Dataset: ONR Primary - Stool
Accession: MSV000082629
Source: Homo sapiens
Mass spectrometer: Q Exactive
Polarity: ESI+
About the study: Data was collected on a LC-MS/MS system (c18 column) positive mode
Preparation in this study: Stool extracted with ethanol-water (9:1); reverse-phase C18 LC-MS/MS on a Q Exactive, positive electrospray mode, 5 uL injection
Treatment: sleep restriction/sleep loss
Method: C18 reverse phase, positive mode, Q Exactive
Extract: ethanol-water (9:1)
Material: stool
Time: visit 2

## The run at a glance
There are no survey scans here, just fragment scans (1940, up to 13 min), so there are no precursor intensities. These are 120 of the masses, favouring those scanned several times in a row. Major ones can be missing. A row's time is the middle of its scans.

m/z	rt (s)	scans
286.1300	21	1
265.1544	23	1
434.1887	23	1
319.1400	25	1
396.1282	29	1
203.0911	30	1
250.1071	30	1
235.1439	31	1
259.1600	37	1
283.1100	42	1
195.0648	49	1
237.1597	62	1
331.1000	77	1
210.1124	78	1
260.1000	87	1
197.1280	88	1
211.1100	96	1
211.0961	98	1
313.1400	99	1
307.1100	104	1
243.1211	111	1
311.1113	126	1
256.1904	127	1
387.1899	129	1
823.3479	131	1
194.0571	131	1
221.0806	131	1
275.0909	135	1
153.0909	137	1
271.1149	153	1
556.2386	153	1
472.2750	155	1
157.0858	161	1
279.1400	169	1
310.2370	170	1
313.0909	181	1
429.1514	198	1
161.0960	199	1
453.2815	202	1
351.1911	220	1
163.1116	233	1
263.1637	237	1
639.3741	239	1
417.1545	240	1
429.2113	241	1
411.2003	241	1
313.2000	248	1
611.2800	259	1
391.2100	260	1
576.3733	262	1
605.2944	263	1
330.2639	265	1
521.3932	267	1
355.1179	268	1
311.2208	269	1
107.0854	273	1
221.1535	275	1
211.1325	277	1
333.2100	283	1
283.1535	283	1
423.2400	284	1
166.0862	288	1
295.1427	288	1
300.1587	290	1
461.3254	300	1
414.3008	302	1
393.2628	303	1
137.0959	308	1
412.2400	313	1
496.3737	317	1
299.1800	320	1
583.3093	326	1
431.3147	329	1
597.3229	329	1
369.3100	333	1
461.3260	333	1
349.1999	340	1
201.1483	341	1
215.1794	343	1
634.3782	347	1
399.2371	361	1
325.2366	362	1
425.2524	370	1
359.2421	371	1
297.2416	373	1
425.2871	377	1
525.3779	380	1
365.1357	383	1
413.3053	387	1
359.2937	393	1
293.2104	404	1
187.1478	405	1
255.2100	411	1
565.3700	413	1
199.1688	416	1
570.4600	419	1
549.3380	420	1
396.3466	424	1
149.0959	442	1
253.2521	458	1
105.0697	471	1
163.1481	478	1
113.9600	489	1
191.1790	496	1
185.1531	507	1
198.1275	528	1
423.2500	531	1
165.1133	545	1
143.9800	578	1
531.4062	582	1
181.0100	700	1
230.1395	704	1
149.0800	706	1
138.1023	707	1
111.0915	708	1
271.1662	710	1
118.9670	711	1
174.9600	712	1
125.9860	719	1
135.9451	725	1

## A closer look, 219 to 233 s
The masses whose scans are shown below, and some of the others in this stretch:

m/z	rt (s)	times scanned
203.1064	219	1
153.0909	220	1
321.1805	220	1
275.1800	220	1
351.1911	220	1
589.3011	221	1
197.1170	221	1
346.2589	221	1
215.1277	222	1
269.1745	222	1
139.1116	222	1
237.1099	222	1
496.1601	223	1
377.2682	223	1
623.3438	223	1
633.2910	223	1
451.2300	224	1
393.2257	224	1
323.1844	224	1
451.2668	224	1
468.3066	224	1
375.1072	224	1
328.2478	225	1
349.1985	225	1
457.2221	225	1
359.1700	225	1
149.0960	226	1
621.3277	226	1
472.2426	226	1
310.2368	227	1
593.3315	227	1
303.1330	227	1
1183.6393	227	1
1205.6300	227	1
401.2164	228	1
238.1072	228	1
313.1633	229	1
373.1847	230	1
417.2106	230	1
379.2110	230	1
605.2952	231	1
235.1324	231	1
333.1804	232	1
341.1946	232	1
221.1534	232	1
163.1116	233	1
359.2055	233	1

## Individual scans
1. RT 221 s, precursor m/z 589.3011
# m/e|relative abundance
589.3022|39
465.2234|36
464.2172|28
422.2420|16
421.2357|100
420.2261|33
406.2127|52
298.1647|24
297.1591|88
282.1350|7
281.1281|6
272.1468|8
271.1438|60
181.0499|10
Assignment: C33H41N4O6+; most likely C33H40N4O6 as [M+H]+. No structure assigned. Likely class: Tetrapyrroles and derivatives.
Assigned peaks: 271.1438 C16H19N2O2+; 281.1281 C17H17N2O2+; 297.1591 C18H21N2O2+; 406.2127 C24H28N3O3+ (C9H13NO3 lost); 420.2261 C22H32N2O6+•; 464.2172 C26H30N3O5+ (C7H11NO lost); 589.3022 precursor
Candidates for C33H40N4O6 [M+H]+, with the chance of each: C=CC1=C(C)C(CC2=NC(=Cc3[nH]c(CC4NC(=O)C(C)=C4CC)c(C)c3CCC(=O)O)C(CCC(=O)O)=C2C)NC1=O 0.15; something else 0.85

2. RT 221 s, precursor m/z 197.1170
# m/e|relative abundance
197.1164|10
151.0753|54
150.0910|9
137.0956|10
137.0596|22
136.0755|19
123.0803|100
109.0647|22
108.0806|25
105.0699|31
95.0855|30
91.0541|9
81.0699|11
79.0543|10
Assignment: Composition C11H17O3+; not identified further.
Assigned peaks: 79.0543 C6H7+ (C5H10O3 lost); 81.0699 C6H9+ (C5H8O3 lost); 91.0541 C7H7+ (C4H10O3 lost); 95.0855 C7H11+ (C4H6O3 lost); 105.0699 C8H9+ (C3H8O3 lost); 109.0647 C7H9O+ (C4H8O2 lost); 123.0803 C8H11O+ (C3H6O2 lost); 137.0596 C8H9O2+ (C3H8O lost); 137.0956 C9H13O+ (C2H4O2 lost); 151.0753 C9H11O2+ (C2H6O lost); 197.1164 precursor

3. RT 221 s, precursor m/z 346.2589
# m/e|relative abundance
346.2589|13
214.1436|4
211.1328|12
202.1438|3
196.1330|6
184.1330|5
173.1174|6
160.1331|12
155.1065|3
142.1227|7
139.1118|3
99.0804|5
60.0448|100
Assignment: Best ion formula, uncertain: C18H36NO5+. This scan alone may not settle the call.
Assigned peaks: 60.0448 C2H6NO+; 99.0804 C6H11O+; 142.1227 C8H16NO+; 160.1331 C8H18NO2+ (C10H18O3 lost); 173.1174 C9H17O3+ (C9H19NO2 lost); 184.1330 C10H18NO2+ (C8H18O3 lost); 346.2589 precursor

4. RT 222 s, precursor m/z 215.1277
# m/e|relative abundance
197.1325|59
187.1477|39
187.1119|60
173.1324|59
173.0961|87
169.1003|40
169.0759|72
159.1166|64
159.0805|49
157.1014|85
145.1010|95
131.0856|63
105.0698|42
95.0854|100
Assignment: Low-mass fragments fit 95.0854 C7H11+.

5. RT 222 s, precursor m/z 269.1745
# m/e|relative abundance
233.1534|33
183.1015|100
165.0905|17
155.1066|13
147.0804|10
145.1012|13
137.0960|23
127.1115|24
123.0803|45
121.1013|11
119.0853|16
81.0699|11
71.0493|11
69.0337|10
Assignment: Composition C15H25O4+; not identified further.
Assigned peaks: 69.0337 C4H5O+; 71.0493 C4H7O+ (C11H18O3 lost); 81.0699 C6H9+ (C9H16O4 lost); 119.0853 C9H11+ (C6H14O4 lost); 123.0803 C8H11O+ (C7H14O3 lost); 127.1115 C8H15O+ (C7H10O3 lost); 137.0960 C9H13O+ (C6H12O3 lost); 145.1012 C11H13+; 147.0804 C10H11O+; 155.1066 C9H15O2+ (C6H10O2 lost); 165.0905 C10H13O2+ (C5H12O2 lost); 183.1015 C10H15O3+ (C5H10O lost); 233.1534 C15H21O2+ (2 H2O lost)

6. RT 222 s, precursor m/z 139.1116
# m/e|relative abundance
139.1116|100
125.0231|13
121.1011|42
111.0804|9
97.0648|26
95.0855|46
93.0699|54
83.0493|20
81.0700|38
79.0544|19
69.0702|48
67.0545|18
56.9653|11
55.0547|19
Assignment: Level 3: related to the [M+H-2H2O]+ ion of 10-Hydroxydecanoic acid, O=C(O)CCCCCCCCCO, with -CH2 (-14.0157 Da). Ion formula C9H15O+. The formula is firmer than the structure.
Assigned peaks: 55.0547 C4H7+ (C5H8O lost); 67.0545 C5H7+ (C4H8O lost); 69.0702 C5H9+ (C4H6O lost); 79.0544 C6H7+ (C3H8O lost); 81.0700 C6H9+ (C3H6O lost); 83.0493 C5H7O+ (C4H8 lost); 93.0699 C7H9+ (C2H6O lost); 95.0855 C7H11+ (C2H4O lost); 97.0648 C6H9O+ (C3H6 lost); 111.0804 C7H11O+ (C2H4 lost); 139.1116 precursor

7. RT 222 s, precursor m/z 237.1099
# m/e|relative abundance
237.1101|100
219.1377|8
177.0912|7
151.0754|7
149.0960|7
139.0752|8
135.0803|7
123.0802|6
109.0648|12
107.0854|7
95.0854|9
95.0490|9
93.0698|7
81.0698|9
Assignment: Best ion formula, uncertain: C11H18NaO4+. This scan alone may not settle the call.
Assigned peaks: 81.0698 C6H9+ (C5H9NaO4 lost); 93.0698 C7H9+ (C4H9NaO4 lost); 95.0490 C6H7O+ (C5H11NaO3 lost); 95.0854 C7H11+ (C4H7NaO4 lost); 107.0854 C8H11+ (C3H7NaO4 lost); 109.0648 C7H9O+ (C4H9NaO3 lost); 123.0802 C8H11O+ (C3H7NaO3 lost); 135.0803 C9H11O+; 139.0752 C8H11O2+ (C3H7NaO2 lost); 149.0960 C10H13O+; 151.0754 C9H11O2+; 177.0912 C11H13O2+; 237.1101 precursor

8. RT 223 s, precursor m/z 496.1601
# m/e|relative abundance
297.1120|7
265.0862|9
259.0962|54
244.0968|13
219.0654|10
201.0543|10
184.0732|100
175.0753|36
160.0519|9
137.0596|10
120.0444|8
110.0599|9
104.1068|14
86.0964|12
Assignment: Tentative formulas, best first: C26H26NO9+, score 0.75. Assuming C26H26NO9+: fragments: 297.1120 C18H17O4+, 265.0862 C17H13O3+, 259.0962 C15H15O4+, 244.0968 C14H14NO3+, 219.0654 C12H11O4+, 201.0543 C12H9O3+, 175.0753 C11H11O2+, 137.0596 C8H9O2+, 120.0444 C7H6NO+, 110.0599 C6H8NO+, 104.1068 C5H14NO+, 86.0964 C5H12N+.

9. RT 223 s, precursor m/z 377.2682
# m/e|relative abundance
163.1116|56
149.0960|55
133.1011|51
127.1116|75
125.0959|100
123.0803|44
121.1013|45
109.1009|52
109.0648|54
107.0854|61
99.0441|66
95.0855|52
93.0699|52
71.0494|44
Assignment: Composition C23H37O4+; not identified further. This scan alone may not settle the call.
Assigned peaks: 71.0494 C4H7O+; 93.0699 C7H9+; 95.0855 C7H11+; 99.0441 C5H7O2+; 107.0854 C8H11+; 109.0648 C7H9O+; 109.1009 C8H13+; 123.0803 C8H11O+; 125.0959 C8H13O+; 127.1116 C8H15O+; 133.1011 C10H13+; 149.0960 C10H13O+; 163.1116 C11H15O+

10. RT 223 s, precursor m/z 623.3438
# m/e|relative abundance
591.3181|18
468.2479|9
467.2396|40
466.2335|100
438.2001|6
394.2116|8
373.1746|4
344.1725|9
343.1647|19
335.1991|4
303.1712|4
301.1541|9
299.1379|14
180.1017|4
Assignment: Best ion formula, uncertain: C34H47N4O7+.
Assigned peaks: 299.1379 C17H19N2O3+; 301.1541 C17H21N2O3+; 303.1712 C17H23N2O3+; 343.1647 C19H23N2O4+; 373.1746 C20H25N2O5+; 394.2116 C23H28N3O3+; 466.2335 C26H32N3O5+ (C8H15NO2 lost); 468.2479 C26H34N3O5+ (C8H13NO2 lost); 591.3181 C33H43N4O6+ (CH4O lost)

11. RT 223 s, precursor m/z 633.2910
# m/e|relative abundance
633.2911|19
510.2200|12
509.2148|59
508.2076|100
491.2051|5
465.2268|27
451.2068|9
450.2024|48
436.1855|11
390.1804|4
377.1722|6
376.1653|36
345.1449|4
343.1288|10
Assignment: Best ion formula, uncertain: C34H41N4O8+.
Assigned peaks: 343.1288 C18H19N2O5+; 345.1449 C18H21N2O5+; 376.1653 C22H22N3O3+; 390.1804 C23H24N3O3+; 436.1855 C24H26N3O5+ (C10H15NO3 lost); 450.2024 C25H28N3O5+ (C9H13NO3 lost); 491.2051 C29H31O7+ (C5H10N4O lost); 508.2076 C27H30N3O7+ (C7H11NO lost); 509.2148 C27H31N3O7+•; 633.2911 precursor

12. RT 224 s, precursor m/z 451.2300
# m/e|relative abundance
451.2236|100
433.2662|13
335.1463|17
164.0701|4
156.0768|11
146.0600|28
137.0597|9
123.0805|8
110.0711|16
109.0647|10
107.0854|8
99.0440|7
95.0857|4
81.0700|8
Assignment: Low-mass fragments fit 156.0768 C6H10N3O2+, 123.0805 C8H11O+, 110.0711 C5H8N3+, 109.0647 C7H9O+, 107.0854 C8H11+, 99.0440 C5H7O2+, 95.0857 C7H11+, 81.0700 C6H9+. Often a marker: 110.0711 (histidine immonium); isomers are possible.

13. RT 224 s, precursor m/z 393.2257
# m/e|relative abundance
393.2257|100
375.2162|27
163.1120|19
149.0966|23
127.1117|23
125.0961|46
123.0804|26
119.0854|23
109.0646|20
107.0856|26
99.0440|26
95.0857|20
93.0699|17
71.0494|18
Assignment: Best ion formula, uncertain: C20H34NaO6+.
Assigned peaks: 71.0494 C4H7O+; 93.0699 C7H9+; 95.0857 C7H11+; 99.0440 C5H7O2+; 107.0856 C8H11+; 109.0646 C7H9O+; 119.0854 C9H11+; 123.0804 C8H11O+; 125.0961 C8H13O+; 127.1117 C8H15O+; 149.0966 C10H13O+; 163.1120 C11H15O+; 393.2257 precursor

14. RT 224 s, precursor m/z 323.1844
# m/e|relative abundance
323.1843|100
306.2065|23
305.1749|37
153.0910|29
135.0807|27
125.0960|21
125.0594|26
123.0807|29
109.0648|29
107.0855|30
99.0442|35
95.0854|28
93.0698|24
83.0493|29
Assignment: Composition C18H27O5+; not identified further.
Assigned peaks: 83.0493 C5H7O+; 93.0698 C7H9+; 95.0854 C7H11+; 99.0442 C5H7O2+; 107.0855 C8H11+; 109.0648 C7H9O+; 123.0807 C8H11O+; 125.0594 C7H9O2+ (C11H18O3 lost); 125.0960 C8H13O+ (C10H14O4 lost); 135.0807 C9H11O+ (C9H16O4 lost); 153.0910 C9H13O2+ (C9H14O3 lost); 305.1749 C18H25O4+ (H2O lost); 323.1843 precursor

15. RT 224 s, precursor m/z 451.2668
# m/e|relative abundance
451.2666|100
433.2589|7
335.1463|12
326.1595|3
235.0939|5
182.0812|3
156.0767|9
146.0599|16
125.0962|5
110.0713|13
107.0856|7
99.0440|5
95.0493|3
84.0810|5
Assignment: Low-mass fragments fit 156.0767 C6H10N3O2+, 125.0962 C8H13O+, 110.0713 C5H8N3+, 107.0856 C8H11+, 99.0440 C5H7O2+, 95.0493 C6H7O+, 84.0810 C5H10N+. Often a marker: 110.0713 (histidine immonium), 84.0810 (lysine or pipecolate immonium); isomers are possible. Tentative formulas, best first: C21H35N6O5+, score 0.11.

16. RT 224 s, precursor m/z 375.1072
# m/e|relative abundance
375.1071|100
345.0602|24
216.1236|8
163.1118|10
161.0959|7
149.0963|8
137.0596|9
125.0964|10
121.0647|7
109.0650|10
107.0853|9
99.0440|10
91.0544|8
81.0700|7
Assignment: Best ion formula, uncertain: C19H19O8+.
Assigned peaks: 81.0700 C6H9+; 91.0544 C7H7+; 99.0440 C5H7O2+; 107.0853 C8H11+; 109.0650 C7H9O+; 121.0647 C8H9O+; 125.0964 C8H13O+; 137.0596 C8H9O2+; 149.0963 C10H13O+; 161.0959 C11H13O+; 163.1118 C11H15O+; 345.0602 C17H13O8+ (C2H6 lost); 375.1071 precursor
Candidates for C19H18O8 [M+H]+, with the chance of each: Ternatin, COc1cc(-c2oc3c(OC)c(OC)cc(O)c3c(=O)c2OC)ccc1O 0.10; something else 0.90

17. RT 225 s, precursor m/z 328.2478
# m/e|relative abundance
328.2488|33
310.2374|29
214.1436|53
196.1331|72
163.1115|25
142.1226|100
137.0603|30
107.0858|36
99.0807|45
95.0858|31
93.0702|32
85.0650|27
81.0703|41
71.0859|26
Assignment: Composition C18H34NO4+; not identified further.
Assigned peaks: 71.0859 C5H11+; 81.0703 C6H9+; 85.0650 C5H9O+; 93.0702 C7H9+; 95.0858 C7H11+; 99.0807 C6H11O+; 107.0858 C8H11+; 137.0603 C8H9O2+; 142.1226 C8H16NO+ (C10H18O3 lost); 163.1115 C11H15O+; 196.1331 C11H18NO2+ (C7H16O2 lost); 214.1436 C11H20NO3+ (C7H14O lost); 310.2374 C18H32NO3+ (H2O lost); 328.2488 precursor

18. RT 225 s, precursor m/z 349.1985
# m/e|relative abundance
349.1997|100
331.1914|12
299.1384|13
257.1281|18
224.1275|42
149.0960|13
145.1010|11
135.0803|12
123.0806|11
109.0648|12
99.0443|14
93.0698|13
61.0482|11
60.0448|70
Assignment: Best ion formula, uncertain: C18H30NaO5+. This spectrum alone may not be enough to confirm it.

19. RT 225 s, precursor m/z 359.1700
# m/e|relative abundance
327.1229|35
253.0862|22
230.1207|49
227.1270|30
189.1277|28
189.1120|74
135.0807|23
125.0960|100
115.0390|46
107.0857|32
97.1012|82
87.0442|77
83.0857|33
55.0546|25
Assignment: Best ion formula, uncertain: C17H27O8+.
Assigned peaks: 55.0546 C4H7+; 83.0857 C6H11+; 87.0442 C4H7O2+; 97.1012 C7H13+; 107.0857 C8H11+; 115.0390 C5H7O3+; 125.0960 C8H13O+; 135.0807 C9H11O+; 189.1120 C9H17O4+ (C8H10O4 lost); 189.1277 C13H17O+ (C4H10O7 lost); 227.1270 C12H19O4+ (C5H8O4 lost)

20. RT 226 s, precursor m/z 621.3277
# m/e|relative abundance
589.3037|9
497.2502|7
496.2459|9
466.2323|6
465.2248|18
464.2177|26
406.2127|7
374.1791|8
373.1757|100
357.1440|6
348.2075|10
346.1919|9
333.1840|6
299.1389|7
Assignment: Best ion formula, uncertain: C34H45N4O7+.
Assigned peaks: 299.1389 C17H19N2O3+; 333.1840 C23H25O2+; 346.1919 C22H24N3O+; 348.2075 C22H26N3O+; 357.1440 C19H21N2O5+; 373.1757 C20H25N2O5+; 406.2127 C24H28N3O3+; 464.2177 C26H30N3O5+ (C8H15NO2 lost); 465.2248 C26H31N3O5+•; 466.2323 C26H32N3O5+ (C8H13NO2 lost); 589.3037 C33H41N4O6+ (CH4O lost)

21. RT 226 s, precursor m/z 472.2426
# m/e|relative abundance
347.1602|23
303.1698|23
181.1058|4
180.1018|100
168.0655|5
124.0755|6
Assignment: Low-mass fragments fit 168.0655 C8H10NO3+, 124.0755 C7H10NO+.

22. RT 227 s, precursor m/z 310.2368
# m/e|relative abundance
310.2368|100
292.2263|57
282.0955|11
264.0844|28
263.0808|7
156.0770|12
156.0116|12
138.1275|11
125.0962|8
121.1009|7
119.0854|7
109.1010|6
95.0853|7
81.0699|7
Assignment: Best ion formula, uncertain: C18H32NO3+.
Assigned peaks: 81.0699 C6H9+; 95.0853 C7H11+; 109.1010 C8H13+; 119.0854 C9H11+ (C9H21NO3 lost); 125.0962 C8H13O+ (C10H19NO2 lost); 138.1275 C9H16N+ (C9H16O3 lost); 292.2263 C18H30NO2+ (H2O lost); 310.2368 precursor

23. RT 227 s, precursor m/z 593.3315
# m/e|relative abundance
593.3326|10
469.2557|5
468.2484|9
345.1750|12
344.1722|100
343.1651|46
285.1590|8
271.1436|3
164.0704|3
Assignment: C33H45N4O6+; most likely C33H44N4O6 as [M+H]+. No structure assigned. Likely class: Tetrapyrroles and derivatives.
Assigned peaks: 285.1590 C17H21N2O2+; 343.1651 C19H23N2O4+; 344.1722 C19H24N2O4+•; 468.2484 C26H34N3O5+ (C7H11NO lost); 593.3326 precursor
Candidates for C33H44N4O6 [M+H]+, with the chance of each: CCC1=C(C)C(Cc2[nH]c(C=C3N=C(CC4NC(=O)C(C)C4CC)C(C)=C3CCC(=O)O)c(CCC(=O)O)c2C)NC1=O (in silico) 0.16; something else 0.84

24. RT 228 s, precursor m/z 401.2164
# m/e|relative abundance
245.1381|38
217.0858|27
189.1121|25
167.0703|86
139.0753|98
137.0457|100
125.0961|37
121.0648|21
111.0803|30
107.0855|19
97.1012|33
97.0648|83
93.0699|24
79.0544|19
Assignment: Low-mass fragments fit 137.0457 C5H5N4O+, 125.0961 C8H13O+, 121.0648 C8H9O+, 111.0803 C7H11O+, 107.0855 C8H11+, 97.1012 C7H13+, 97.0648 C6H9O+, 93.0699 C7H9+, 79.0544 C6H7+.

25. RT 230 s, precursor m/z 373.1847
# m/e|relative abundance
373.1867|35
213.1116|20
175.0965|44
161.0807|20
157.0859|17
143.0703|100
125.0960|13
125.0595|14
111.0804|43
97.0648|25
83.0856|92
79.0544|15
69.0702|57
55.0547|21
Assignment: Tentative formulas, best first: C18H29O8+, score 0.84. Assuming C18H29O8+: peaks explained: 213.1116 C11H17O4+, 175.0965 C8H15O4+, 161.0807 C7H13O4+, 157.0859 C8H13O3+, 143.0703 C7H11O3+, 125.0960 C8H13O+, 125.0595 C7H9O2+, 111.0804 C7H11O+, 97.0648 C6H9O+, 83.0856 C6H11+, 79.0544 C6H7+, 69.0702 C5H9+, 55.0547 C4H7+.

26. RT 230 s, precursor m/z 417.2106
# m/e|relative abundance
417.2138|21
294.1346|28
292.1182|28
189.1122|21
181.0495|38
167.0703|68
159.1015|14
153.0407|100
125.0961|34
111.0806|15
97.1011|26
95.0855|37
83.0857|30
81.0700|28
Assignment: Low-mass fragments fit 159.1015 C8H15O3+, 125.0961 C8H13O+, 111.0806 C7H11O+, 97.1011 C7H13+, 95.0855 C7H11+, 83.0857 C6H11+, 81.0700 C6H9+.

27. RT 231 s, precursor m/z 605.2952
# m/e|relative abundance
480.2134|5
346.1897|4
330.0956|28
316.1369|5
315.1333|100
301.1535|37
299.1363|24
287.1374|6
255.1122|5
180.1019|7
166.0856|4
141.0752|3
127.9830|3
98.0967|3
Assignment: C33H41N4O7+; most likely C33H40N4O7 as [M+H]+. No structure assigned. Likely class: Tetrapyrroles and derivatives.
Assigned peaks: 180.1019 C10H14NO2+; 255.1122 C15H15N2O2+; 299.1363 C14H21NO6+•; 301.1535 C17H21N2O3+; 315.1333 C17H19N2O4+; 330.0956 C15H14N4O5+•; 480.2134 C26H30N3O6+ (C7H11NO lost)

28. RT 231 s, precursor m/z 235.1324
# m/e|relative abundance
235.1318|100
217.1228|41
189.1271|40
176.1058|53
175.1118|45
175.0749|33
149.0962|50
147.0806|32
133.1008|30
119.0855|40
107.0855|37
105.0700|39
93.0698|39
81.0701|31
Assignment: C14H19O3+; most likely C14H18O3 as [M+H]+. No structure assigned.
Assigned peaks: 81.0701 C6H9+ (C8H10O3 lost); 93.0698 C7H9+ (C7H10O3 lost); 105.0700 C8H9+ (C6H10O3 lost); 107.0855 C8H11+ (C6H8O3 lost); 119.0855 C9H11+ (C5H8O3 lost); 133.1008 C10H13+ (C4H6O3 lost); 147.0806 C10H11O+ (C4H8O2 lost); 149.0962 C10H13O+ (C4H6O2 lost); 175.0749 C11H11O2+ (C3H8O lost); 175.1118 C12H15O+ (C2H4O2 lost); 189.1271 C13H17O+ (CH2O2 lost); 217.1228 C14H17O2+ (H2O lost); 235.1318 precursor

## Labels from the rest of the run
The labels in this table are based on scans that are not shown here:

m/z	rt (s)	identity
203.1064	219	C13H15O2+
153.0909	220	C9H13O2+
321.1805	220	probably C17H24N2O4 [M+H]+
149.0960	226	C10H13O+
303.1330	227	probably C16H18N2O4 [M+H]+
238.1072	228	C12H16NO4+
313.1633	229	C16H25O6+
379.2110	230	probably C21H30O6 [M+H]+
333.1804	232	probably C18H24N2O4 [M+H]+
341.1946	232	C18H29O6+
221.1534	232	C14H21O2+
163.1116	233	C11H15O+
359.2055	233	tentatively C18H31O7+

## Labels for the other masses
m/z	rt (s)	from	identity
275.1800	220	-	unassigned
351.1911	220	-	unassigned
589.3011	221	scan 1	probably C33H40N4O6 [M+H]+
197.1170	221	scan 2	C11H17O3+
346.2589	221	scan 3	tentatively C18H36NO5+
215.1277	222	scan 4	unassigned
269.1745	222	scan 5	C15H25O4+
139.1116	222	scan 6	C9H15O+
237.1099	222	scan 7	tentatively C11H18NaO4+
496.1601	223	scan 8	unassigned
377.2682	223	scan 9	probably C23H37O4+
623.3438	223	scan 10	tentatively C34H47N4O7+
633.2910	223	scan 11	tentatively C34H41N4O8+
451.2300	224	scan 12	unassigned
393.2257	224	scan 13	tentatively C20H34NaO6+
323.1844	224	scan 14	C18H27O5+
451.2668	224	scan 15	unassigned
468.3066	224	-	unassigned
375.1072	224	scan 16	tentatively C19H19O8+
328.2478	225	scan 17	C18H34NO4+
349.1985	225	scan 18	tentatively C18H30NaO5+
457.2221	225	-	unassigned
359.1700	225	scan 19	tentatively C17H27O8+
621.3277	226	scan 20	tentatively C34H45N4O7+
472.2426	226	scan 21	unassigned
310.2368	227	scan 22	tentatively C18H32NO3+
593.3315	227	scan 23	probably C33H44N4O6 [M+H]+
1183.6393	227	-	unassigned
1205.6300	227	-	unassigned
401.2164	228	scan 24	unassigned
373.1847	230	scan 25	unassigned
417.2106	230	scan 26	unassigned
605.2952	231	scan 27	probably C33H40N4O7 [M+H]+
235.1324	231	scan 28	probably C14H18O3 [M+H]+